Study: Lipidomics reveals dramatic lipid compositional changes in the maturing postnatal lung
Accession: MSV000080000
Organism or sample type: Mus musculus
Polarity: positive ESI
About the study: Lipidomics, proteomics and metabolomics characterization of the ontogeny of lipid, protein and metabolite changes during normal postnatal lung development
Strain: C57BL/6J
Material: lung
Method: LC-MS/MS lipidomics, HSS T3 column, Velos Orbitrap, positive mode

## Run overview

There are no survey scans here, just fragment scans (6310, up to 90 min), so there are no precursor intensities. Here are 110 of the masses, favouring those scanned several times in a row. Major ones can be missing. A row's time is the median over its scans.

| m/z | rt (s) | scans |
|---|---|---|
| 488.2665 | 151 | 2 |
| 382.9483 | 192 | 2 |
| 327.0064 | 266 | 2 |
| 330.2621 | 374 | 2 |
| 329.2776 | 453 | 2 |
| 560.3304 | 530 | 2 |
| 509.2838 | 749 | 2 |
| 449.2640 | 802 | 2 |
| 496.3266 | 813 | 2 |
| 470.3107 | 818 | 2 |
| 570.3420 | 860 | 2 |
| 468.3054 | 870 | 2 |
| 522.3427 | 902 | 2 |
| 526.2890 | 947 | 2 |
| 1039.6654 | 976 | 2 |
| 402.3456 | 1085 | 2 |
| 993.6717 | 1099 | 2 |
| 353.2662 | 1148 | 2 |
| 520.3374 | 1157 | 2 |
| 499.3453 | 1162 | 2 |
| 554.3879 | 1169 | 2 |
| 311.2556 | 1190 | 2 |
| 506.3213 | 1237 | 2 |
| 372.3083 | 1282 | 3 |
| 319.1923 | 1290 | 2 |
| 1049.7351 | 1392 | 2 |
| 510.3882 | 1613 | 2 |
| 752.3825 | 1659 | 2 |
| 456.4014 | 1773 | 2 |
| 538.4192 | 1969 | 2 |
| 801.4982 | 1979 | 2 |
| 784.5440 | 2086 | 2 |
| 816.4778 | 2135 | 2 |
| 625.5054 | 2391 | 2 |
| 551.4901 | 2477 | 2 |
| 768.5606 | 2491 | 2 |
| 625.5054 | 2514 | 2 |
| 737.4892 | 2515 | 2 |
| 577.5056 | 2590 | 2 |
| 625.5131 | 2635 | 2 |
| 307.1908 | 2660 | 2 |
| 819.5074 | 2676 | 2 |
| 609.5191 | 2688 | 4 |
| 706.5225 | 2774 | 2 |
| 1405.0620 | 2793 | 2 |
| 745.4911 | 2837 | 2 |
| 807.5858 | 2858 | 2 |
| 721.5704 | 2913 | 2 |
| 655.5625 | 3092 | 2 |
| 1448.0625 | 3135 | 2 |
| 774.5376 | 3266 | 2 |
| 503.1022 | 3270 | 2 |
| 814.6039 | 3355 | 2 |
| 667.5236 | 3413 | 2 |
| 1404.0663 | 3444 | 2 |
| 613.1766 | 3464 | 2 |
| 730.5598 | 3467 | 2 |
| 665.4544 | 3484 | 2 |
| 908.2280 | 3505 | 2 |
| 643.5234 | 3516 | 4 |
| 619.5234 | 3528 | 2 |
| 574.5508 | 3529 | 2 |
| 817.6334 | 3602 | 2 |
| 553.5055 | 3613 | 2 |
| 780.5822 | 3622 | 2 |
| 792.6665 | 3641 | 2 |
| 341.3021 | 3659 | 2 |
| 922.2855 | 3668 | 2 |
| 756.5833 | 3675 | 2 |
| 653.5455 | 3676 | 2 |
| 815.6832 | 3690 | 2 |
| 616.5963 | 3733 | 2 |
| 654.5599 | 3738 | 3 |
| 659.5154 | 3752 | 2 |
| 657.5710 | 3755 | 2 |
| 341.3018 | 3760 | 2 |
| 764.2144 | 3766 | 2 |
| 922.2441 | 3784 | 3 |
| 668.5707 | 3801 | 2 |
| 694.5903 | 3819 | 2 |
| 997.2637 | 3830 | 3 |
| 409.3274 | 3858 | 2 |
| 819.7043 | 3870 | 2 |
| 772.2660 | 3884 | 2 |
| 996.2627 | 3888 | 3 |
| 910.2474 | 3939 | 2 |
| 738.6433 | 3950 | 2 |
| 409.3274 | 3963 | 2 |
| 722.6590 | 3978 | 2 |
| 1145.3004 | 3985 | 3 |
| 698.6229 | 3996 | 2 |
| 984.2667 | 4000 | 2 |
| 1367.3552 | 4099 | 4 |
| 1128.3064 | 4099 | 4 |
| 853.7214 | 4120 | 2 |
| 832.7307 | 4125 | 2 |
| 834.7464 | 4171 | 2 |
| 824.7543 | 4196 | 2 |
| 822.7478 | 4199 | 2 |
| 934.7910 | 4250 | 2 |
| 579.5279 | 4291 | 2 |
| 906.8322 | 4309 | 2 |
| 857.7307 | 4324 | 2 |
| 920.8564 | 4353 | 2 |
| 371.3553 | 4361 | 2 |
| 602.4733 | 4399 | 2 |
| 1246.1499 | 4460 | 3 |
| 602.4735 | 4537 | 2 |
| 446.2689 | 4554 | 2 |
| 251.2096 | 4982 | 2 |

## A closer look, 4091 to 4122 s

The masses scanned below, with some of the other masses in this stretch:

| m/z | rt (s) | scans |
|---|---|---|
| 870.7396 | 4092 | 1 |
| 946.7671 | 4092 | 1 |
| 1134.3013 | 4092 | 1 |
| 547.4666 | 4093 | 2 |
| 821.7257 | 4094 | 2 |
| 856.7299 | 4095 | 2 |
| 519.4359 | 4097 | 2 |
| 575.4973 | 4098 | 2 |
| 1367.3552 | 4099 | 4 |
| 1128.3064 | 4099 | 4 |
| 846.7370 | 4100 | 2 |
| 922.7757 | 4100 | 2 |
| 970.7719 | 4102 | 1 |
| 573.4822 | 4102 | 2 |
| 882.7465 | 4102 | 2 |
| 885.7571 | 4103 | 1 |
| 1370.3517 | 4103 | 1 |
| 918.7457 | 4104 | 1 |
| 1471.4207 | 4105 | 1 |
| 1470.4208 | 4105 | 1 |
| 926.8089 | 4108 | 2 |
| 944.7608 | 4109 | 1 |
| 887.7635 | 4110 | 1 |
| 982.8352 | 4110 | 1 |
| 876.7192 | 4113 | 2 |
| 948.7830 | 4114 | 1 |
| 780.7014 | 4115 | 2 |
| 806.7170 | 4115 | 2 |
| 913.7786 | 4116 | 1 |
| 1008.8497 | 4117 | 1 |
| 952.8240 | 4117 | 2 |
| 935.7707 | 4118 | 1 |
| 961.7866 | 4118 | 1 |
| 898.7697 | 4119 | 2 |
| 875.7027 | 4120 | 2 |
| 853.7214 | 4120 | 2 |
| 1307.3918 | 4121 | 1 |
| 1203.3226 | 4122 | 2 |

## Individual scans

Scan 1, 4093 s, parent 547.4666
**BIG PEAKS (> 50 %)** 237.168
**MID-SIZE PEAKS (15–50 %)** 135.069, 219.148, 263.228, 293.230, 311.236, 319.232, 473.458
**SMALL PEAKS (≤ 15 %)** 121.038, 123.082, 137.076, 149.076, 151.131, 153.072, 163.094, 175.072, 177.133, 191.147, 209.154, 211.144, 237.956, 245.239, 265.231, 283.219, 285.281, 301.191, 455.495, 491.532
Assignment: Composition C35H63O4+; not identified further. This scan alone may not settle the call. Some main peaks are unassigned, so the spectrum may be mixed.

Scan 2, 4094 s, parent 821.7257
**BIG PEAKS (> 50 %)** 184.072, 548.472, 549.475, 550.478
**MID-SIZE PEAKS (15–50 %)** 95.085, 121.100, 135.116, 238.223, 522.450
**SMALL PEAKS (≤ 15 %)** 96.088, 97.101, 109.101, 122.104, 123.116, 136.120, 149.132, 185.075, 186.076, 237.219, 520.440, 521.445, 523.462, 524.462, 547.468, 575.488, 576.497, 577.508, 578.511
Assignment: By mass alone: 149.132 C11H17+, 135.116 C10H15+, 123.116 C9H15+, 121.100 C9H13+, 109.101 C8H13+, 97.101 C7H13+, 95.085 C7H11+. No formula scored well. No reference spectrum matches. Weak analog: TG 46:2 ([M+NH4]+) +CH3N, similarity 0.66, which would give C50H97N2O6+.

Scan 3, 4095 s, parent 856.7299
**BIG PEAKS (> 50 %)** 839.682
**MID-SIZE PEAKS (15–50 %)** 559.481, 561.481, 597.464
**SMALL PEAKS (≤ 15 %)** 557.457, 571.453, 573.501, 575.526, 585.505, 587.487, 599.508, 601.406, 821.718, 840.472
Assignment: Composition C54H98NO6+; not identified further. Some main peaks are unassigned, so the spectrum may be mixed.

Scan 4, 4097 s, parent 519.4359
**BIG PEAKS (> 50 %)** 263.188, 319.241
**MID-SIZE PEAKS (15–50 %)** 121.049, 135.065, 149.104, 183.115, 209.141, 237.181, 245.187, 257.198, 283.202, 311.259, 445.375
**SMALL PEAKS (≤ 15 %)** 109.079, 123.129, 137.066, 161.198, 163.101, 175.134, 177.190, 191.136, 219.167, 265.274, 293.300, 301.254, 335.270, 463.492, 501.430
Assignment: Composition C33H59O4+; not identified further. This scan alone may not settle the call. Some main peaks are unassigned, so the spectrum may be mixed.

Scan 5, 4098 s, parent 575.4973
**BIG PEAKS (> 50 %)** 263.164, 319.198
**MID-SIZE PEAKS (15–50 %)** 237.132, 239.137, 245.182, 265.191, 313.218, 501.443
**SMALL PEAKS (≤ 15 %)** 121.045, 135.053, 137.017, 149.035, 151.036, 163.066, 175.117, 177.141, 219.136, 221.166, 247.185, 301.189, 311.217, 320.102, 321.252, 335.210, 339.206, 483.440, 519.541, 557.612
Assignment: Composition C37H67O4+; not identified further. This scan alone may not settle the call.

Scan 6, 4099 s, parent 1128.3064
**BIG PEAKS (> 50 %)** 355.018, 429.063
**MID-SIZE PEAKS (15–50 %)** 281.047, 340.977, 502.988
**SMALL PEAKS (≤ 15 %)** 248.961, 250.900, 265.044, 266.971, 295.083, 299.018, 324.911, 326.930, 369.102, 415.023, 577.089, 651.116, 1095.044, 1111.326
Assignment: Likely siloxane background ion. This scan alone may not settle the call.

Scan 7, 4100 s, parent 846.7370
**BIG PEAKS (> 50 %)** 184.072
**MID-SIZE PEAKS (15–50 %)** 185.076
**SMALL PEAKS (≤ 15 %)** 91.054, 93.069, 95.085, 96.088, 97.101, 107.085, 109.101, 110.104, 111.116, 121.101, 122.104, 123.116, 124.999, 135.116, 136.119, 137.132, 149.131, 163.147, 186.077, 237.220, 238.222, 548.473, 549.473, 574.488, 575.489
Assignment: By mass alone: 135.116 C10H15+, 123.116 C9H15+, 121.101 C9H13+, 109.101 C8H13+, 97.101 C7H13+, 95.085 C7H11+. No formula scored well. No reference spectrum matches.

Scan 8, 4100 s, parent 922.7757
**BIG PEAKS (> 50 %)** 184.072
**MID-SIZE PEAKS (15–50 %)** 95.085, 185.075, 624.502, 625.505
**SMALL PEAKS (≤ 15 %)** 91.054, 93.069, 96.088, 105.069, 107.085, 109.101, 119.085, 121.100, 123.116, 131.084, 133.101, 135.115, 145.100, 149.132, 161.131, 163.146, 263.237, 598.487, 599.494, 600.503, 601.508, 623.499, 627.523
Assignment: By mass alone: 161.131 C12H17+, 135.115 C10H15+, 133.101 C10H13+, 131.084 C10H11+, 123.116 C9H15+, 121.100 C9H13+, 119.085 C9H11+, 109.101 C8H13+, 107.085 C8H11+, 105.069 C8H9+, 95.085 C7H11+, 93.069 C7H9+, 91.054 C7H7+. No formula scored well. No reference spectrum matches.

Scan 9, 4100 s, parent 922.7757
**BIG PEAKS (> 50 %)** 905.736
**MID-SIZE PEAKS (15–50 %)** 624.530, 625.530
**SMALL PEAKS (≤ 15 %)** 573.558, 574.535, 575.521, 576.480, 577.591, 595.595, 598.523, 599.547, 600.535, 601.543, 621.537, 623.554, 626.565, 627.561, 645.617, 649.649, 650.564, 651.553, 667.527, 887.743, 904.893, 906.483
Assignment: Tentative composition C59H104NO6+.

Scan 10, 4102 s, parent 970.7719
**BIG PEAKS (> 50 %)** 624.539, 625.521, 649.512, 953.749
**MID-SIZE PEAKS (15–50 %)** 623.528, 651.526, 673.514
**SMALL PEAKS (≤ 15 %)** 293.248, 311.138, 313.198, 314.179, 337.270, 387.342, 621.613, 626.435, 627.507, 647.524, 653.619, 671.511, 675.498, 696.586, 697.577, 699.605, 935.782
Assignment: Tentative composition C63H102NO6+. The selected precursor is its M+2 isotope peak.

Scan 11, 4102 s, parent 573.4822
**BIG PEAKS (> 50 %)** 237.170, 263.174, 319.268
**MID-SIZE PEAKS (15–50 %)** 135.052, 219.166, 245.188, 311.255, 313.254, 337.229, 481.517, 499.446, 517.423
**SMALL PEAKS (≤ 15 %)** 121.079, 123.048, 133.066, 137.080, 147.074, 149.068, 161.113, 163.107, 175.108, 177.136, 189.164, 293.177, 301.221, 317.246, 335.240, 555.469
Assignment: Tentative composition C37H65O4+. Some main peaks are unassigned, so the spectrum may be mixed.

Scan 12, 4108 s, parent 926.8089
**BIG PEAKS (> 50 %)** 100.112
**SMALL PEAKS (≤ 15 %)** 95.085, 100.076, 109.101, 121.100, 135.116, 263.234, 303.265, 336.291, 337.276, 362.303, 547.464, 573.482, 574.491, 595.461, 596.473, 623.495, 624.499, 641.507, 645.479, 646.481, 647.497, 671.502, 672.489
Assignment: Tentative composition C59H108NO6+. This scan alone may not settle the call.
Annotated peaks: 95.085 = C7H11+ | 303.265 = C21H35O+ | 573.482 = C37H65O4+

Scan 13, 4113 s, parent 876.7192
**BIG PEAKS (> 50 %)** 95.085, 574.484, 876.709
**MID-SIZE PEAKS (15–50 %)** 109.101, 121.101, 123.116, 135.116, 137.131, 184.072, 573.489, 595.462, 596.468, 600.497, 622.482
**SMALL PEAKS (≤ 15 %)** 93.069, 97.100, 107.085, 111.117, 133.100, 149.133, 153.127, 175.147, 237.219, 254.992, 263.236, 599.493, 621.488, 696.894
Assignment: By mass alone: 153.127 C10H17O+, 137.131 C10H17+, 135.116 C10H15+, 133.100 C10H13+, 123.116 C9H15+, 121.101 C9H13+, 111.117 C8H15+, 109.101 C8H13+, 107.085 C8H11+, 97.100 C7H13+, 95.085 C7H11+, 93.069 C7H9+. No formula scored well. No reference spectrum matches.

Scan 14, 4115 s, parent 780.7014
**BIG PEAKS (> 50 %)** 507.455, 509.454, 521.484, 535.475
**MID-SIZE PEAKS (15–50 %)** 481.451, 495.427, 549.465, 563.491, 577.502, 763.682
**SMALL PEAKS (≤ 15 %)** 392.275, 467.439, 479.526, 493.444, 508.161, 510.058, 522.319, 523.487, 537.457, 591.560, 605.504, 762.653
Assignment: Tentative composition C48H94NO6+.

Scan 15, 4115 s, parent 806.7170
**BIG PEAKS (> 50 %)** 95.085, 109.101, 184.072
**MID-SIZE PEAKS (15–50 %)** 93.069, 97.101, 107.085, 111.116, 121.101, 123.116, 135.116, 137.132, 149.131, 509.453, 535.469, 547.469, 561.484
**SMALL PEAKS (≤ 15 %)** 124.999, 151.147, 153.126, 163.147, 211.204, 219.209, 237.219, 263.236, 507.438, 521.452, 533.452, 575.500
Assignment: Lipid: TG 47:2 (C50H92O6, [M+NH4]+). Only the total of carbons and double bonds is known.
Annotated peaks: 93.069 = C7H9+ | 95.085 = C7H11+ | 97.101 = C7H13+ | 107.085 = C8H11+ | 109.101 = C8H13+ | 111.116 = C8H15+ | 121.101 = C9H13+ | 123.116 = C9H15+ | 135.116 = C10H15+ | 137.132 = C10H17+ | 149.131 = C11H17+ | 151.147 = C11H19+ | 153.126 = C10H17O+ | 163.147 = C12H19+ | 211.204 = C14H27O+ | 219.209 = C16H27+ | 237.219 = C16H29O+ | 263.236 = C18H31O+ | 507.438 = C32H59O4+ | 509.453 = C32H61O4+ | 521.452 = C33H61O4+ | 533.452 = C34H61O4+ | 535.469 = C34H63O4+ | 547.469 = C35H63O4+ | 561.484 = C36H65O4+ | 575.500 = C37H67O4+

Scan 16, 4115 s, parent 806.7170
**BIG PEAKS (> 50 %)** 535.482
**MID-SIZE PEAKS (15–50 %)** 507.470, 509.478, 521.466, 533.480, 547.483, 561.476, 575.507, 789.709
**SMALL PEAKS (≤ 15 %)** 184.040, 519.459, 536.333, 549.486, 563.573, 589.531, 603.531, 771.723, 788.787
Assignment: Composition C50H96NO6+; not identified further.

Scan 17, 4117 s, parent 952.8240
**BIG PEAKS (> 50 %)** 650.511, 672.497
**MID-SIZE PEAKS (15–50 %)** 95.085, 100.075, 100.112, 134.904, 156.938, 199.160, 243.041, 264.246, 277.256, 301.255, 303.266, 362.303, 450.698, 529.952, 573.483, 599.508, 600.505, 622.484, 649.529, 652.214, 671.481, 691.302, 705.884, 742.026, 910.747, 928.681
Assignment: Tentative composition C61H110NO6+.

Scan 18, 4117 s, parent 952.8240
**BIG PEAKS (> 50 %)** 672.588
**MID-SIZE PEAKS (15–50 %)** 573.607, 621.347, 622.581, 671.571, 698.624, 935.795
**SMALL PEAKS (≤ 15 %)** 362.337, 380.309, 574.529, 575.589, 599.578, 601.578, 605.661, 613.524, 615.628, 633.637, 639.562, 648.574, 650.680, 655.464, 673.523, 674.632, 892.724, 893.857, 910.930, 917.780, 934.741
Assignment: Tentative composition C61H110NO6+.

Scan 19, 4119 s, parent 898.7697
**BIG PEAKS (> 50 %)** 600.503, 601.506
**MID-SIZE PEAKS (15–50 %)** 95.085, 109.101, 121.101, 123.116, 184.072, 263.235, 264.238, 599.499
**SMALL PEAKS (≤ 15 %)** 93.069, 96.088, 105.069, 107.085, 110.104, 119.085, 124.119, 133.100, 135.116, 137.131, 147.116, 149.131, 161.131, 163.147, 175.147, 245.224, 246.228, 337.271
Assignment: By mass alone: 163.147 C12H19+, 161.131 C12H17+, 149.131 C11H17+, 147.116 C11H15+, 137.131 C10H17+, 135.116 C10H15+, 133.100 C10H13+, 123.116 C9H15+, 121.101 C9H13+, 119.085 C9H11+, 109.101 C8H13+, 107.085 C8H11+, 105.069 C8H9+, 95.085 C7H11+, 93.069 C7H9+. No formula scored well. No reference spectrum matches.

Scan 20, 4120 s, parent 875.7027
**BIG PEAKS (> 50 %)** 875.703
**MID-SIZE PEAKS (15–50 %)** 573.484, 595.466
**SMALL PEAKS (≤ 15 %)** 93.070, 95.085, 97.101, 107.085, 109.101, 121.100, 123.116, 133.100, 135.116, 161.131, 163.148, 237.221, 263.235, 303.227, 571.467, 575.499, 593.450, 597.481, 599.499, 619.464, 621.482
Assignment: Tentative composition C55H96NaO6+.
Annotated peaks: 95.085 = C7H11+ | 109.101 = C8H13+ | 121.100 = C9H13+ | 123.116 = C9H15+ | 135.116 = C10H15+ | 237.221 = C16H29O+ | 263.235 = C18H31O+ | 303.227 = C18H32NaO2+ | 593.450 = C37H62NaO4+ | 595.466 = C37H64NaO4+ | 597.481 = C37H66NaO4+ | 875.703 = C55H96NaO6+ precursor

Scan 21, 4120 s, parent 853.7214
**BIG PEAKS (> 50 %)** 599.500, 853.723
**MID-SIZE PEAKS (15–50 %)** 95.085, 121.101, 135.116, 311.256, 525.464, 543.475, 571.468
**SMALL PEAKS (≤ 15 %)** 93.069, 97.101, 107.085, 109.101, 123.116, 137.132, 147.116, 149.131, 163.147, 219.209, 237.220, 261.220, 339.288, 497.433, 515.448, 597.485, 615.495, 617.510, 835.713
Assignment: C55H97O6+; most likely C55H96O6 as [M+H]+. No structure assigned.
Annotated peaks: 93.069 = C7H9+ | 95.085 = C7H11+ | 97.101 = C7H13+ | 107.085 = C8H11+ | 109.101 = C8H13+ | 121.101 = C9H13+ | 123.116 = C9H15+ | 135.116 = C10H15+ | 137.132 = C10H17+ | 147.116 = C11H15+ | 149.131 = C11H17+ | 163.147 = C12H19+ | 219.209 = C16H27+ | 237.220 = C16H29O+ | 261.220 = C18H29O+ | 311.256 = C19H35O3+ | 339.288 = C21H39O3+ | 497.433 = C34H57O2+ | 525.464 = C36H61O2+ | 543.475 = C36H63O3+ | 571.468 = C37H63O4+ | 597.485 = C39H65O4+ | 599.500 = C39H67O4+ | 615.495 = C39H67O5+ | 617.510 = C39H69O5+ | 835.713 = C55H95O5+ loss of H2O | 853.723 = C55H97O6+ precursor

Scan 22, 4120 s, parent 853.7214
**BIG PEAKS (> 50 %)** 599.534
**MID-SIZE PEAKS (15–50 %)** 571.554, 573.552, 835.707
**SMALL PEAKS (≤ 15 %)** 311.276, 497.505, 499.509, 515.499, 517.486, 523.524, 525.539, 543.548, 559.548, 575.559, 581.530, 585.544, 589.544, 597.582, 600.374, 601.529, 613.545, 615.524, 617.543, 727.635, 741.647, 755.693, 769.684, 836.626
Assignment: C55H97O6+; most likely C55H96O6 as [M+H]+. No structure assigned. This scan alone may not settle the call.
Annotated peaks: 543.548 = C38H71O+ | 599.534 = C40H71O3+ | 741.647 = C52H85O2+ | 769.684 = C54H89O2+

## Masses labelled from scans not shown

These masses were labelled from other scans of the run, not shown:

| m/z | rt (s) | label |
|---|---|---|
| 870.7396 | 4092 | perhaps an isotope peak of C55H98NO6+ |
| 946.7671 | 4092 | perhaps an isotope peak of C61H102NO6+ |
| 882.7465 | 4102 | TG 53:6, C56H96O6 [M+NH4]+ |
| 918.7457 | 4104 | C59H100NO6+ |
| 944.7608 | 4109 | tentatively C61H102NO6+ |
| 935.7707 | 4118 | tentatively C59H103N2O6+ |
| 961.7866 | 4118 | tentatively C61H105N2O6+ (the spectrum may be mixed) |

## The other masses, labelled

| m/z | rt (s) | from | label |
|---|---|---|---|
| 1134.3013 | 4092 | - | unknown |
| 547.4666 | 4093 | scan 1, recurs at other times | probably C35H63O4+ (the spectrum may be mixed) (perhaps background, or a peak's tail) |
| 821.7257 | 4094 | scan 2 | unknown |
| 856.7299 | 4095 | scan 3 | probably C54H98NO6+ (the spectrum may be mixed) |
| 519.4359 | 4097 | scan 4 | probably C33H59O4+ (the spectrum may be mixed) |
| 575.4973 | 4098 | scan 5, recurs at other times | probably C37H67O4+ (perhaps background, or a peak's tail) |
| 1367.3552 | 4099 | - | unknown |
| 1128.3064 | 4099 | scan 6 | probably a siloxane background ion |
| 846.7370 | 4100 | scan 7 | unknown |
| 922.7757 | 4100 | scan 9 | tentatively C59H104NO6+ |
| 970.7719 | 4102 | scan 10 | perhaps an isotope peak of C63H102NO6+ |
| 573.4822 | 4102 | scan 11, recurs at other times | tentatively C37H65O4+ (the spectrum may be mixed) (perhaps background, or a peak's tail) |
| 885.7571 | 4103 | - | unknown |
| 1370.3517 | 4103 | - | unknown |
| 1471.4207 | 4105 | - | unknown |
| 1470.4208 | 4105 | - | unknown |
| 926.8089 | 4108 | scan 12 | tentatively C59H108NO6+ |
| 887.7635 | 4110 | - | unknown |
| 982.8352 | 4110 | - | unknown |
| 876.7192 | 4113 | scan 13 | unknown |
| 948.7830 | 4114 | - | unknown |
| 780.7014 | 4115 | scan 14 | tentatively C48H94NO6+ |
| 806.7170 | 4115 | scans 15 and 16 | TG 47:2, C50H92O6 [M+NH4]+ |
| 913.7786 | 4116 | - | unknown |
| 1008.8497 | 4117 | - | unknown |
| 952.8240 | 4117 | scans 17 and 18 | tentatively C61H110NO6+ |
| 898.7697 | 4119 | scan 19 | unknown |
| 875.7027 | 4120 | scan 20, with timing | probably [M+Na]+ of the molecule that gives 853.7214 (C55H96O6) |
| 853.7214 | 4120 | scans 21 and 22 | probably C55H96O6 [M+H]+ |
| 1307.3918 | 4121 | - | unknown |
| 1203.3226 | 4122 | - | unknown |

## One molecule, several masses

- At 4120 s, 2 masses probably come from one molecule, C55H96O6: 853.7214 [M+H]+ and 875.7027 [M+Na]+.